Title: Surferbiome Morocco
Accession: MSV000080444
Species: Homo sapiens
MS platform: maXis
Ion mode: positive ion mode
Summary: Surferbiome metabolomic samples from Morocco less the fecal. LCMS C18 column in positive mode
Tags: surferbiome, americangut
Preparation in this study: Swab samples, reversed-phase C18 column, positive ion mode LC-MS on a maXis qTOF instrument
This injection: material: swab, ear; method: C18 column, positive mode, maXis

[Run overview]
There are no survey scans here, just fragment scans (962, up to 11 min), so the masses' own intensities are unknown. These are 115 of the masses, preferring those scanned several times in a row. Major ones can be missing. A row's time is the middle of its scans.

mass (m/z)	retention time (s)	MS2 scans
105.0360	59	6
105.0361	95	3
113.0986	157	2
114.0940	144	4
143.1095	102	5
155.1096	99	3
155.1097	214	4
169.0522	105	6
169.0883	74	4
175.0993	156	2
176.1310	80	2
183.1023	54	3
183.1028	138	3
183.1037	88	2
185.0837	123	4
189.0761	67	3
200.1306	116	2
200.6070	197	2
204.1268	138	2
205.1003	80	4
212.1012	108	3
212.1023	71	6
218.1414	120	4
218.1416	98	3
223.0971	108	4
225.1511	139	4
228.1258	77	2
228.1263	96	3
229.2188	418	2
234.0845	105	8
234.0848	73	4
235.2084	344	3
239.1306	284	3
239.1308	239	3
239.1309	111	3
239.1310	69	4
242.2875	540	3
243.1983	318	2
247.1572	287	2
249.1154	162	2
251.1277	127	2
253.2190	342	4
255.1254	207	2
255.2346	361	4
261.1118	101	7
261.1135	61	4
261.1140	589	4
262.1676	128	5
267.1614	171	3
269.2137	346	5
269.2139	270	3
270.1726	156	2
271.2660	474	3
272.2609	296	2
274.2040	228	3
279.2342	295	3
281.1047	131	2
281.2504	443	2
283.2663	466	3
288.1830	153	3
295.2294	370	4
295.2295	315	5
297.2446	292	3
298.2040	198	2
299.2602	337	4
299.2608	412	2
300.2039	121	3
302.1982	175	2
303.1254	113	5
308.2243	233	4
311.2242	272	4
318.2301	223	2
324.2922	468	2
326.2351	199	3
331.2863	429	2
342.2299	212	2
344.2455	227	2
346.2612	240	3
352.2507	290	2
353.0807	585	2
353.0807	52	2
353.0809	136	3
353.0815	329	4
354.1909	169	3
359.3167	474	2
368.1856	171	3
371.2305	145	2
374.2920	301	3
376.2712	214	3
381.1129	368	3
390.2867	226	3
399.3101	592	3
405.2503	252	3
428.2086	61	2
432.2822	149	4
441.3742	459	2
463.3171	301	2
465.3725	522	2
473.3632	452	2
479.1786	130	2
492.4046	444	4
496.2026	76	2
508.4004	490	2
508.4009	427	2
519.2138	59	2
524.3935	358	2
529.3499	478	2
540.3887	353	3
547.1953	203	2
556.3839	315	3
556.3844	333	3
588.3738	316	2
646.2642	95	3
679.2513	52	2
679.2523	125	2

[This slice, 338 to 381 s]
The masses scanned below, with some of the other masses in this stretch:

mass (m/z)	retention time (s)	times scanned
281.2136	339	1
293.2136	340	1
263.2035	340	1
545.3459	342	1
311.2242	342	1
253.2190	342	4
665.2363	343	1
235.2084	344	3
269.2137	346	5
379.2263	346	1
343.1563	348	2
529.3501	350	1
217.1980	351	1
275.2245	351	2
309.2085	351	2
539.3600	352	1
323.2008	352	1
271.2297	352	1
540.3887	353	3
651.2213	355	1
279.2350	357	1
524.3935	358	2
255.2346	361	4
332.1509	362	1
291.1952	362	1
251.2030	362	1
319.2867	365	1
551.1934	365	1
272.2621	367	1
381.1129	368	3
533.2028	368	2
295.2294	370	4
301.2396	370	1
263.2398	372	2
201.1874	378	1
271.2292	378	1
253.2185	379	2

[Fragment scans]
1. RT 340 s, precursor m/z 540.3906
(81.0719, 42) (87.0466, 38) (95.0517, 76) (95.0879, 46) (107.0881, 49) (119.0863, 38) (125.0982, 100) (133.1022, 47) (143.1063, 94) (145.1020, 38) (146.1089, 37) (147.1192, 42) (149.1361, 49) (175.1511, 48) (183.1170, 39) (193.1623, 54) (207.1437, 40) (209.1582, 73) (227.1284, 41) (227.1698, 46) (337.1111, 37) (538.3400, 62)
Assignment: Best ion formula, uncertain: C30H54NO7+. This spectrum alone may not be enough to confirm it. Confidence 0.55.
Fragment ions:
81.0719 = C6H9+
95.0517 = C6H7O+
95.0879 = C7H11+
107.0881 = C8H11+
119.0863 = C9H11+
125.0982 = C8H13O+
133.1022 = C10H13+
143.1063 = C8H15O2+
145.1020 = C11H13+
147.1192 = C11H15+
175.1511 = C13H19+
183.1170 = C14H15+
193.1623 = C13H21O+
227.1284 = C12H19O4+

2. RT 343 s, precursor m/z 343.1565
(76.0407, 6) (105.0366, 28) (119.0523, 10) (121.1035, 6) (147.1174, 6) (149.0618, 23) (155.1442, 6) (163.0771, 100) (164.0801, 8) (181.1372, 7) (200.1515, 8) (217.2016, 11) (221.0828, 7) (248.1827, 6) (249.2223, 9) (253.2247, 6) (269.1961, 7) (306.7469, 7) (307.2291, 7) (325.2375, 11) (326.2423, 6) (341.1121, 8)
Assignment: Likely Di(propylene glycol) dibenzoate, CC(COCC(C)OC(=O)c1ccccc1)OC(=O)c1ccccc1 or a close isomer (C20H22O5, [M+H]+). Confidence 0.74.
Fragment ions:
121.1035 = C9H13+
147.1174 = C11H15+ (C9H8O5 lost)
149.0618 = C9H9O2+ (C11H14O3 lost)
163.0771 = C10H11O2+ (C10H12O3 lost)
221.0828 = C12H13O4+ (C8H10O lost)
Ranked candidates for C20H22O5 [M+H]+:
Di(propylene glycol) dibenzoate, CC(COCC(C)OC(=O)c1ccccc1)OC(=O)c1ccccc1 (0.43)
3-(3-benzoyloxypropoxy)propyl benzoate, O=C(OCCCOCCCOC(=O)c1ccccc1)c1ccccc1 (0.06)
2-(2-benzoyloxypropoxy)propyl benzoate, CC(COC(=O)c1ccccc1)OCC(C)OC(=O)c1ccccc1 (0.06)
other (0.45)

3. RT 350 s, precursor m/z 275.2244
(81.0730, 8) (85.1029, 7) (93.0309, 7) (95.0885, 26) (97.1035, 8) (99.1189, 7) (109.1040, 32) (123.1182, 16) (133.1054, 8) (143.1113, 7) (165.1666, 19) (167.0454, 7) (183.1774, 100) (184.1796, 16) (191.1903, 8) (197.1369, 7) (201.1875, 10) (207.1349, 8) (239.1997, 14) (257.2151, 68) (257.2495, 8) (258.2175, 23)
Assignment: Tentatively the lipid MG 12:0 (C15H30O4, [M+H]+). This scan alone may not settle the call. Confidence 0.51.
Fragment ions:
85.1029 = C6H13+ (C9H18O4 lost)
97.1035 = C7H13+ (C8H18O4 lost)
99.1189 = C7H15+ (C8H16O4 lost)
123.1182 = C9H15+
165.1666 = C12H21+
183.1774 = C12H23O+ (C3H8O3 lost)
201.1875 = C12H25O2+ (C3H6O2 lost)
257.2151 = C15H29O3+ (H2O lost)

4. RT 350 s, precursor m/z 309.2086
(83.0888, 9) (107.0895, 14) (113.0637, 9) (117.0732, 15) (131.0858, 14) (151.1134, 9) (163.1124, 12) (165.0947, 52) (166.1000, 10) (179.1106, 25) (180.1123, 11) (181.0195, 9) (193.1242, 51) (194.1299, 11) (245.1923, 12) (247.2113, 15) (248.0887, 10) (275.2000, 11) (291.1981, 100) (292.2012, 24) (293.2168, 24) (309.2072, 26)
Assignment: The ion is C18H29O4+.

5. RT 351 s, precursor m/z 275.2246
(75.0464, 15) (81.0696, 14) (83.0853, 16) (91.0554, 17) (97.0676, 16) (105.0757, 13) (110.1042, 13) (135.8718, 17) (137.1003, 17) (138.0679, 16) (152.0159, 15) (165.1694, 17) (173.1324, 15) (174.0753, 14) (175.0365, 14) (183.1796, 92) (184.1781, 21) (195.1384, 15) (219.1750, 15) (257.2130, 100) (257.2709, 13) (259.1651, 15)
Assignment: Tentatively the lipid MG 12:0 (C15H30O4, [M+H]+). Much of the strong signal is not assigned to this ion.

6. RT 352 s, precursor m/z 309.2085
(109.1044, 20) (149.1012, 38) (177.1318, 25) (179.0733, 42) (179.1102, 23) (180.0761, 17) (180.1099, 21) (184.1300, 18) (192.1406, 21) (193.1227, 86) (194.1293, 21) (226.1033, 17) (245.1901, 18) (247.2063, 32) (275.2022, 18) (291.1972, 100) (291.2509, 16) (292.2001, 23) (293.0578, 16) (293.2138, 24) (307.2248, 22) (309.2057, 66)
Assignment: The ion is C18H29O4+.

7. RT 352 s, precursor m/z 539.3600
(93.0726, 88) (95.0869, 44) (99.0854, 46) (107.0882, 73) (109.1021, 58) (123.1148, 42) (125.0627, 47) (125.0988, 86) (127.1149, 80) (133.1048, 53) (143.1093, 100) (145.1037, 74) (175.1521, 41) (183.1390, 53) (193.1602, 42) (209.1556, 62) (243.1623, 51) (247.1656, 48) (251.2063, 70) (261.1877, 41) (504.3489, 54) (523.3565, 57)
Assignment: Best ion formula, uncertain: C30H51O8+. Confidence 0.81.
Fragment ions:
95.0869 = C7H11+
107.0882 = C8H11+
109.1021 = C8H13+
125.0988 = C8H13O+
143.1093 = C8H15O2+
145.1037 = C11H13+
183.1390 = C11H19O2+
193.1602 = C13H21O+
209.1556 = C13H21O2+
243.1623 = C13H23O4+
261.1877 = C17H25O2+
Ranked candidates for C30H50O8 [M+H]+:
CCC(O)C(C)C1OC1CC(C)C=CC=C(C)C1OC(=O)CC(O)CCC(C)(O)C(OC(C)=O)CCC1C (0.12)
other (0.88)

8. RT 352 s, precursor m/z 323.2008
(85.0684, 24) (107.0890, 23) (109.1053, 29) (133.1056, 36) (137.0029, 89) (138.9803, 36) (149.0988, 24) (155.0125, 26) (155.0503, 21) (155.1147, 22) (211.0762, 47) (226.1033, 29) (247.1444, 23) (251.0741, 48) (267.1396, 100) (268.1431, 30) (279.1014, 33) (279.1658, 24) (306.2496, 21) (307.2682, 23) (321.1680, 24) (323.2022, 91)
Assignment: Best ion formula, uncertain: C15H32O5P+. This scan alone may not settle the call. Much of the strong signal is not assigned to this ion.

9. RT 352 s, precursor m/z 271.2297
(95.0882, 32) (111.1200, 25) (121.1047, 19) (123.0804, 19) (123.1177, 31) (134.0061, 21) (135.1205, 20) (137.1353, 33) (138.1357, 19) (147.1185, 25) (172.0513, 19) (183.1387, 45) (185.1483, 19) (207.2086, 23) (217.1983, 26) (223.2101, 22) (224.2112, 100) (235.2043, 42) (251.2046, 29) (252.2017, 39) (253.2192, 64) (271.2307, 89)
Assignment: Best ion formula, uncertain: C16H31O3+. This scan alone may not settle the call. Much of the strong signal is not assigned to this ion.

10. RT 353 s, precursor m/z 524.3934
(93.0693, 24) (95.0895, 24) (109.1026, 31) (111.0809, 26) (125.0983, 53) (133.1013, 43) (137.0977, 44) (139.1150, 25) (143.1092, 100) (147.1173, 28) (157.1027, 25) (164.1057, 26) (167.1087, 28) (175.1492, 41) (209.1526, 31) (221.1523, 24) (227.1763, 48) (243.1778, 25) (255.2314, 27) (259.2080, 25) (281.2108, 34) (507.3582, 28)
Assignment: By mass alone: 143.1092 C8H15O2+, 109.1026 C8H13+.

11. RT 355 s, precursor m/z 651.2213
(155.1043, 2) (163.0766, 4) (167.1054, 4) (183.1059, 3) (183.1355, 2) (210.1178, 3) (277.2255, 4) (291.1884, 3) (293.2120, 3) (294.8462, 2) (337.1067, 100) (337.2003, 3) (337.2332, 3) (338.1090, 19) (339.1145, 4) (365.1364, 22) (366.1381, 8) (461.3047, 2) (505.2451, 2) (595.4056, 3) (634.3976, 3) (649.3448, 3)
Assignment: [2M+Na]+ of C18H18O5; best candidate, uncertain: Diethylene glycol dibenzoate, O=C(OCCOCCOC(=O)c1ccccc1)c1ccccc1. Another ion of the same compound would help confirm this. Confidence 0.60.

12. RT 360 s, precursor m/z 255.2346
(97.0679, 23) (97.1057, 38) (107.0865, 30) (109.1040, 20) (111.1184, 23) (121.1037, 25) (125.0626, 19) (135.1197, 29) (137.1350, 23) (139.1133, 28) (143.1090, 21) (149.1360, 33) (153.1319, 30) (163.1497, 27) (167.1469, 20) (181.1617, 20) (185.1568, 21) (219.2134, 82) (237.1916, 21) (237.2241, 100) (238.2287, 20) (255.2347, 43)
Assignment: The ion is C16H31O2+. Confidence 0.99.
Fragment ions:
107.0865 = C8H11+
111.1184 = C8H15+ (C8H16O2 lost)
121.1037 = C9H13+
135.1197 = C10H15+
137.1350 = C10H17+ (C6H14O2 lost)
139.1133 = C9H15O+ (C7H16O lost)
143.1090 = C8H15O2+ (C8H16 lost)
181.1617 = C12H21O+ (C4H10O lost)
185.1568 = C11H21O2+ (C5H10 lost)
219.2134 = C16H27+ (2 H2O lost)
237.2241 = C16H29O+ (H2O lost)
255.2347 = precursor

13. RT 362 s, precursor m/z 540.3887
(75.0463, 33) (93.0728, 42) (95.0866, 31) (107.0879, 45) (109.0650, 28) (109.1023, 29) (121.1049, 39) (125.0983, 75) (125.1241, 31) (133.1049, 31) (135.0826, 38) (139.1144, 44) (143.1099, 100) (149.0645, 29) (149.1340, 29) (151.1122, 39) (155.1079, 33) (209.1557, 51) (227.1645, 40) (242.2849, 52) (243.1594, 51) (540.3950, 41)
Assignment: By mass alone: 149.1340 C11H17+, 139.1144 C9H15O+, 107.0879 C8H11+, 95.0866 C7H11+, 75.0463 C3H7O2+.

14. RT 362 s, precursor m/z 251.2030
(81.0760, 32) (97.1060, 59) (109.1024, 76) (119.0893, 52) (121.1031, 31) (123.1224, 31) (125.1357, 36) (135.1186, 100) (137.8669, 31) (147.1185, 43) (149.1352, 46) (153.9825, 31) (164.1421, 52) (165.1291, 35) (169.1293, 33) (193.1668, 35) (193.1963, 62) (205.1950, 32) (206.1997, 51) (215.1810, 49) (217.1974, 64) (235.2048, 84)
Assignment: The ion is C16H27O2+. Much of the strong signal is not assigned to this ion.

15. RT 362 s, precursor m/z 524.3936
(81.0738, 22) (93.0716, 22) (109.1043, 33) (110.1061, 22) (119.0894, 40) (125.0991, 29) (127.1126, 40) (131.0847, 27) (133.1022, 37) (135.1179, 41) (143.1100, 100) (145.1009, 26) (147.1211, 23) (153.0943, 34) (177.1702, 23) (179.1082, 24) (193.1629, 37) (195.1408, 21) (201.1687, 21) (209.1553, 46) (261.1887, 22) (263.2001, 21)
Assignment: By mass alone: 93.0716 C7H9+.

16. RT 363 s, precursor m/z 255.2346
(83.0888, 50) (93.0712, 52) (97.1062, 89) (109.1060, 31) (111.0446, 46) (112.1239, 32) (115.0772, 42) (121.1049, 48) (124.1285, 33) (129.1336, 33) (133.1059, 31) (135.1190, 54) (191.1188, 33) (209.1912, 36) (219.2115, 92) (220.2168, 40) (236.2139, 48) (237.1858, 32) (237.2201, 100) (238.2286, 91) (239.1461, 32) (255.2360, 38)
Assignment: Best ion formula, uncertain: C16H31O2+. Much of the strong signal is not assigned to this ion.

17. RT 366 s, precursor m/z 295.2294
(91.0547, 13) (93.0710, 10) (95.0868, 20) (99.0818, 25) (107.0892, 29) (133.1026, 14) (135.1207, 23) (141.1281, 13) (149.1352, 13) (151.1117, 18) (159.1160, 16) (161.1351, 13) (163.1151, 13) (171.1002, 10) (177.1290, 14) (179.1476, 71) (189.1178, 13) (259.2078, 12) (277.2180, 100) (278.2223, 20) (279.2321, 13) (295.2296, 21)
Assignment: Ion C18H31O3+, likely [M+H]+ of C18H30O3; structure open. Confidence 0.88.
Fragment ions:
91.0547 = C7H7+
93.0710 = C7H9+
95.0868 = C7H11+
99.0818 = C6H11O+ (C12H20O2 lost)
133.1026 = C10H13+ (C8H18O3 lost)
141.1281 = C9H17O+ (C9H14O2 lost)
149.1352 = C11H17+ (C7H14O3 lost)
151.1117 = C10H15O+ (C8H16O2 lost)
161.1351 = C12H17+ (C6H14O3 lost)
177.1290 = C12H17O+ (C6H14O2 lost)
259.2078 = C18H27O+ (2 H2O lost)
277.2180 = C18H29O2+ (H2O lost)
295.2296 = precursor

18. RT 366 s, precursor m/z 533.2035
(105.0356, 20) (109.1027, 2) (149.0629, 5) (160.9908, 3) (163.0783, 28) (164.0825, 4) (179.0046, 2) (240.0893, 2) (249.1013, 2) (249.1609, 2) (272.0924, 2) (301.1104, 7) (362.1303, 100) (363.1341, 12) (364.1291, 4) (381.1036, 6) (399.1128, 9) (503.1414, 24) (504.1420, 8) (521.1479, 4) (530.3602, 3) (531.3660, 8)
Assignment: Best ion formula, uncertain: C26H26FN8O4+. This spectrum alone may not be enough to confirm it. Confidence 0.74.
Fragment ions:
149.0629 = C6H10FO3+
Ranked candidates for C26H25FN8O4 [M+H]+:
C#CCN(Cc1cc2c(=O)[nH]c(C)nc2cc1C)c1ccc(C(=O)NC(CCc2nn[nH]n2)C(=O)O)c(F)c1 (0.50)
other (0.50)

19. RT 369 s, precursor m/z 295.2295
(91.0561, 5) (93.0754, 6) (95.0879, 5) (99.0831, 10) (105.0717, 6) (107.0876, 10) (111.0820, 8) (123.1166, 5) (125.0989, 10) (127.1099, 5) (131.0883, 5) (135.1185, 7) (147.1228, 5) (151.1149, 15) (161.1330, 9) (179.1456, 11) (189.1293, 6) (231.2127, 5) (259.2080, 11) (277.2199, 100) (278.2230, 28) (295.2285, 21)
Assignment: The ion is C18H31O3+. Confidence 0.99.
Fragment ions:
91.0561 = C7H7+
95.0879 = C7H11+
105.0717 = C8H9+ (C10H22O3 lost)
107.0876 = C8H11+ (C10H20O3 lost)
111.0820 = C7H11O+ (C11H20O2 lost)
123.1166 = C9H15+ (C9H16O3 lost)
131.0883 = C10H11+
135.1185 = C10H15+ (C8H16O3 lost)
161.1330 = C12H17+ (C6H14O3 lost)
179.1456 = C12H19O+ (C6H12O2 lost)
231.2127 = C17H27+ (CH2O2 + H2O lost)
259.2080 = C18H27O+ (2 H2O lost)
277.2199 = C18H29O2+ (H2O lost)
295.2285 = precursor

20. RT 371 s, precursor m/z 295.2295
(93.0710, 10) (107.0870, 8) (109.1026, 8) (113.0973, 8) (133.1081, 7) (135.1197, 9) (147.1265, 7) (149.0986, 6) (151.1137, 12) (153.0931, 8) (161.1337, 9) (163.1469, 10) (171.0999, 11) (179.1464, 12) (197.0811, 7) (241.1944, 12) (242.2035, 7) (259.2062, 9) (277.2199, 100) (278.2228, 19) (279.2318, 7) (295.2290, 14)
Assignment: The ion is C18H31O3+. Confidence 1.00.
Fragment ions:
93.0710 = C7H9+
107.0870 = C8H11+ (C10H20O3 lost)
109.1026 = C8H13+ (C10H18O3 lost)
113.0973 = C7H13O+ (C11H18O2 lost)
135.1197 = C10H15+ (C8H16O3 lost)
149.0986 = C10H13O+ (C8H18O2 lost)
151.1137 = C10H15O+ (C8H16O2 lost)
153.0931 = C9H13O2+ (C9H18O lost)
161.1337 = C12H17+ (C6H14O3 lost)
179.1464 = C12H19O+ (C6H12O2 lost)
259.2062 = C18H27O+ (2 H2O lost)
277.2199 = C18H29O2+ (H2O lost)
295.2290 = precursor

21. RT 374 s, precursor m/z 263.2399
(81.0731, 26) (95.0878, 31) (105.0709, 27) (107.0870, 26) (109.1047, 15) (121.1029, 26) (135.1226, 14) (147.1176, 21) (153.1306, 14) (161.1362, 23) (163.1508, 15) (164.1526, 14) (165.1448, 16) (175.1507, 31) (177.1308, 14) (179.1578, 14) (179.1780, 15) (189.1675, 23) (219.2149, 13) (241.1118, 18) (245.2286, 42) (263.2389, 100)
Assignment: The ion is C18H31O+.

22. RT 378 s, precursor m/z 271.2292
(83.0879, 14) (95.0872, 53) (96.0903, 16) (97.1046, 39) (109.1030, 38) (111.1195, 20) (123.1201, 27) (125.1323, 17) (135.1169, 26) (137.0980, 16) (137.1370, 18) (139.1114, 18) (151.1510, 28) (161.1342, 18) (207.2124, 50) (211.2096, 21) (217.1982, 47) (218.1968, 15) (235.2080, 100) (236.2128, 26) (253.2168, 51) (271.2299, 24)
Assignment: The ion is C16H31O3+. Confidence 0.99.
Fragment ions:
83.0879 = C6H11+ (C10H20O3 lost)
95.0872 = C7H11+ (C9H20O3 lost)
109.1030 = C8H13+ (C8H18O3 lost)
125.1323 = C9H17+ (C7H14O3 lost)
135.1169 = C10H15+
137.0980 = C9H13O+
139.1114 = C9H15O+ (C7H16O2 lost)
151.1510 = C11H19+ (C5H12O3 lost)
207.2124 = C15H27+ (CH2O2 + H2O lost)
211.2096 = C14H27O+ (C2H4O2 lost)
217.1982 = C16H25+ (3 H2O lost)
235.2080 = C16H27O+ (2 H2O lost)
253.2168 = C16H29O2+ (H2O lost)
271.2299 = precursor

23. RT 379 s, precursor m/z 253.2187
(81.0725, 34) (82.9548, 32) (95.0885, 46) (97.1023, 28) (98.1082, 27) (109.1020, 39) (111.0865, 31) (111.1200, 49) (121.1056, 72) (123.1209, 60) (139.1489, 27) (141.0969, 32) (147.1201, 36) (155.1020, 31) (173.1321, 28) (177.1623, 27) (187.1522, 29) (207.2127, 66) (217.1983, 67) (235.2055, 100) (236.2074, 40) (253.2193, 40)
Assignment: The ion is C16H29O2+. Much of the strong signal is not assigned to this ion.

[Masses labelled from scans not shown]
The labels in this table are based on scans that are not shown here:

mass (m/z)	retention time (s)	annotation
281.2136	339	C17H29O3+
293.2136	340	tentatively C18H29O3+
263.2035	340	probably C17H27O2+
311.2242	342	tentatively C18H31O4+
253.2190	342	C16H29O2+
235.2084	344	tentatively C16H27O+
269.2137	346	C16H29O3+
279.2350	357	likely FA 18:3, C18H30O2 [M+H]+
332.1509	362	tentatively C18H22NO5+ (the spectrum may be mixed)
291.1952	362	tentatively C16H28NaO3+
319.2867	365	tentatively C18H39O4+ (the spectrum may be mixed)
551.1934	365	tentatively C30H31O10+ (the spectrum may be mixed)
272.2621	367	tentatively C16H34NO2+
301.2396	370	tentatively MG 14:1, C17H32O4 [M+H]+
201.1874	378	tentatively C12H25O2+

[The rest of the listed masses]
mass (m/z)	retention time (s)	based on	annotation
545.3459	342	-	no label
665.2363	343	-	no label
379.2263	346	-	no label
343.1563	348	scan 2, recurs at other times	likely Di(propylene glycol) dibenzoate or an isomer, C20H22O5 [M+H]+, usually a lab contaminant (perhaps background, or a peak's tail)
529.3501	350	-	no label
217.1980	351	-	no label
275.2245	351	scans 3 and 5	tentatively MG 12:0, C15H30O4 [M+H]+
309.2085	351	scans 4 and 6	probably C18H29O4+
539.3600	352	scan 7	tentatively C30H51O8+
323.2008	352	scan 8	tentatively C15H32O5P+ (the spectrum may be mixed)
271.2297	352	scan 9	tentatively C16H31O3+ (the spectrum may be mixed)
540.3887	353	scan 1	tentatively C30H54NO7+
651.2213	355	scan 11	tentatively Diethylene glycol dibenzoate, C18H18O5 [2M+Na]+, usually a lab contaminant
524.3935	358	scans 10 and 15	no label
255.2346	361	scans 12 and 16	C16H31O2+
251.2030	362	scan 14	probably C16H27O2+ (the spectrum may be mixed)
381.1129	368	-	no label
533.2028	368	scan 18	tentatively C26H26FN8O4+
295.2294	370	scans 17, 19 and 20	probably C18H30O3 [M+H]+
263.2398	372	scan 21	probably C18H31O+
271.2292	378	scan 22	C16H31O3+
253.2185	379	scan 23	probably C16H29O2+ (the spectrum may be mixed)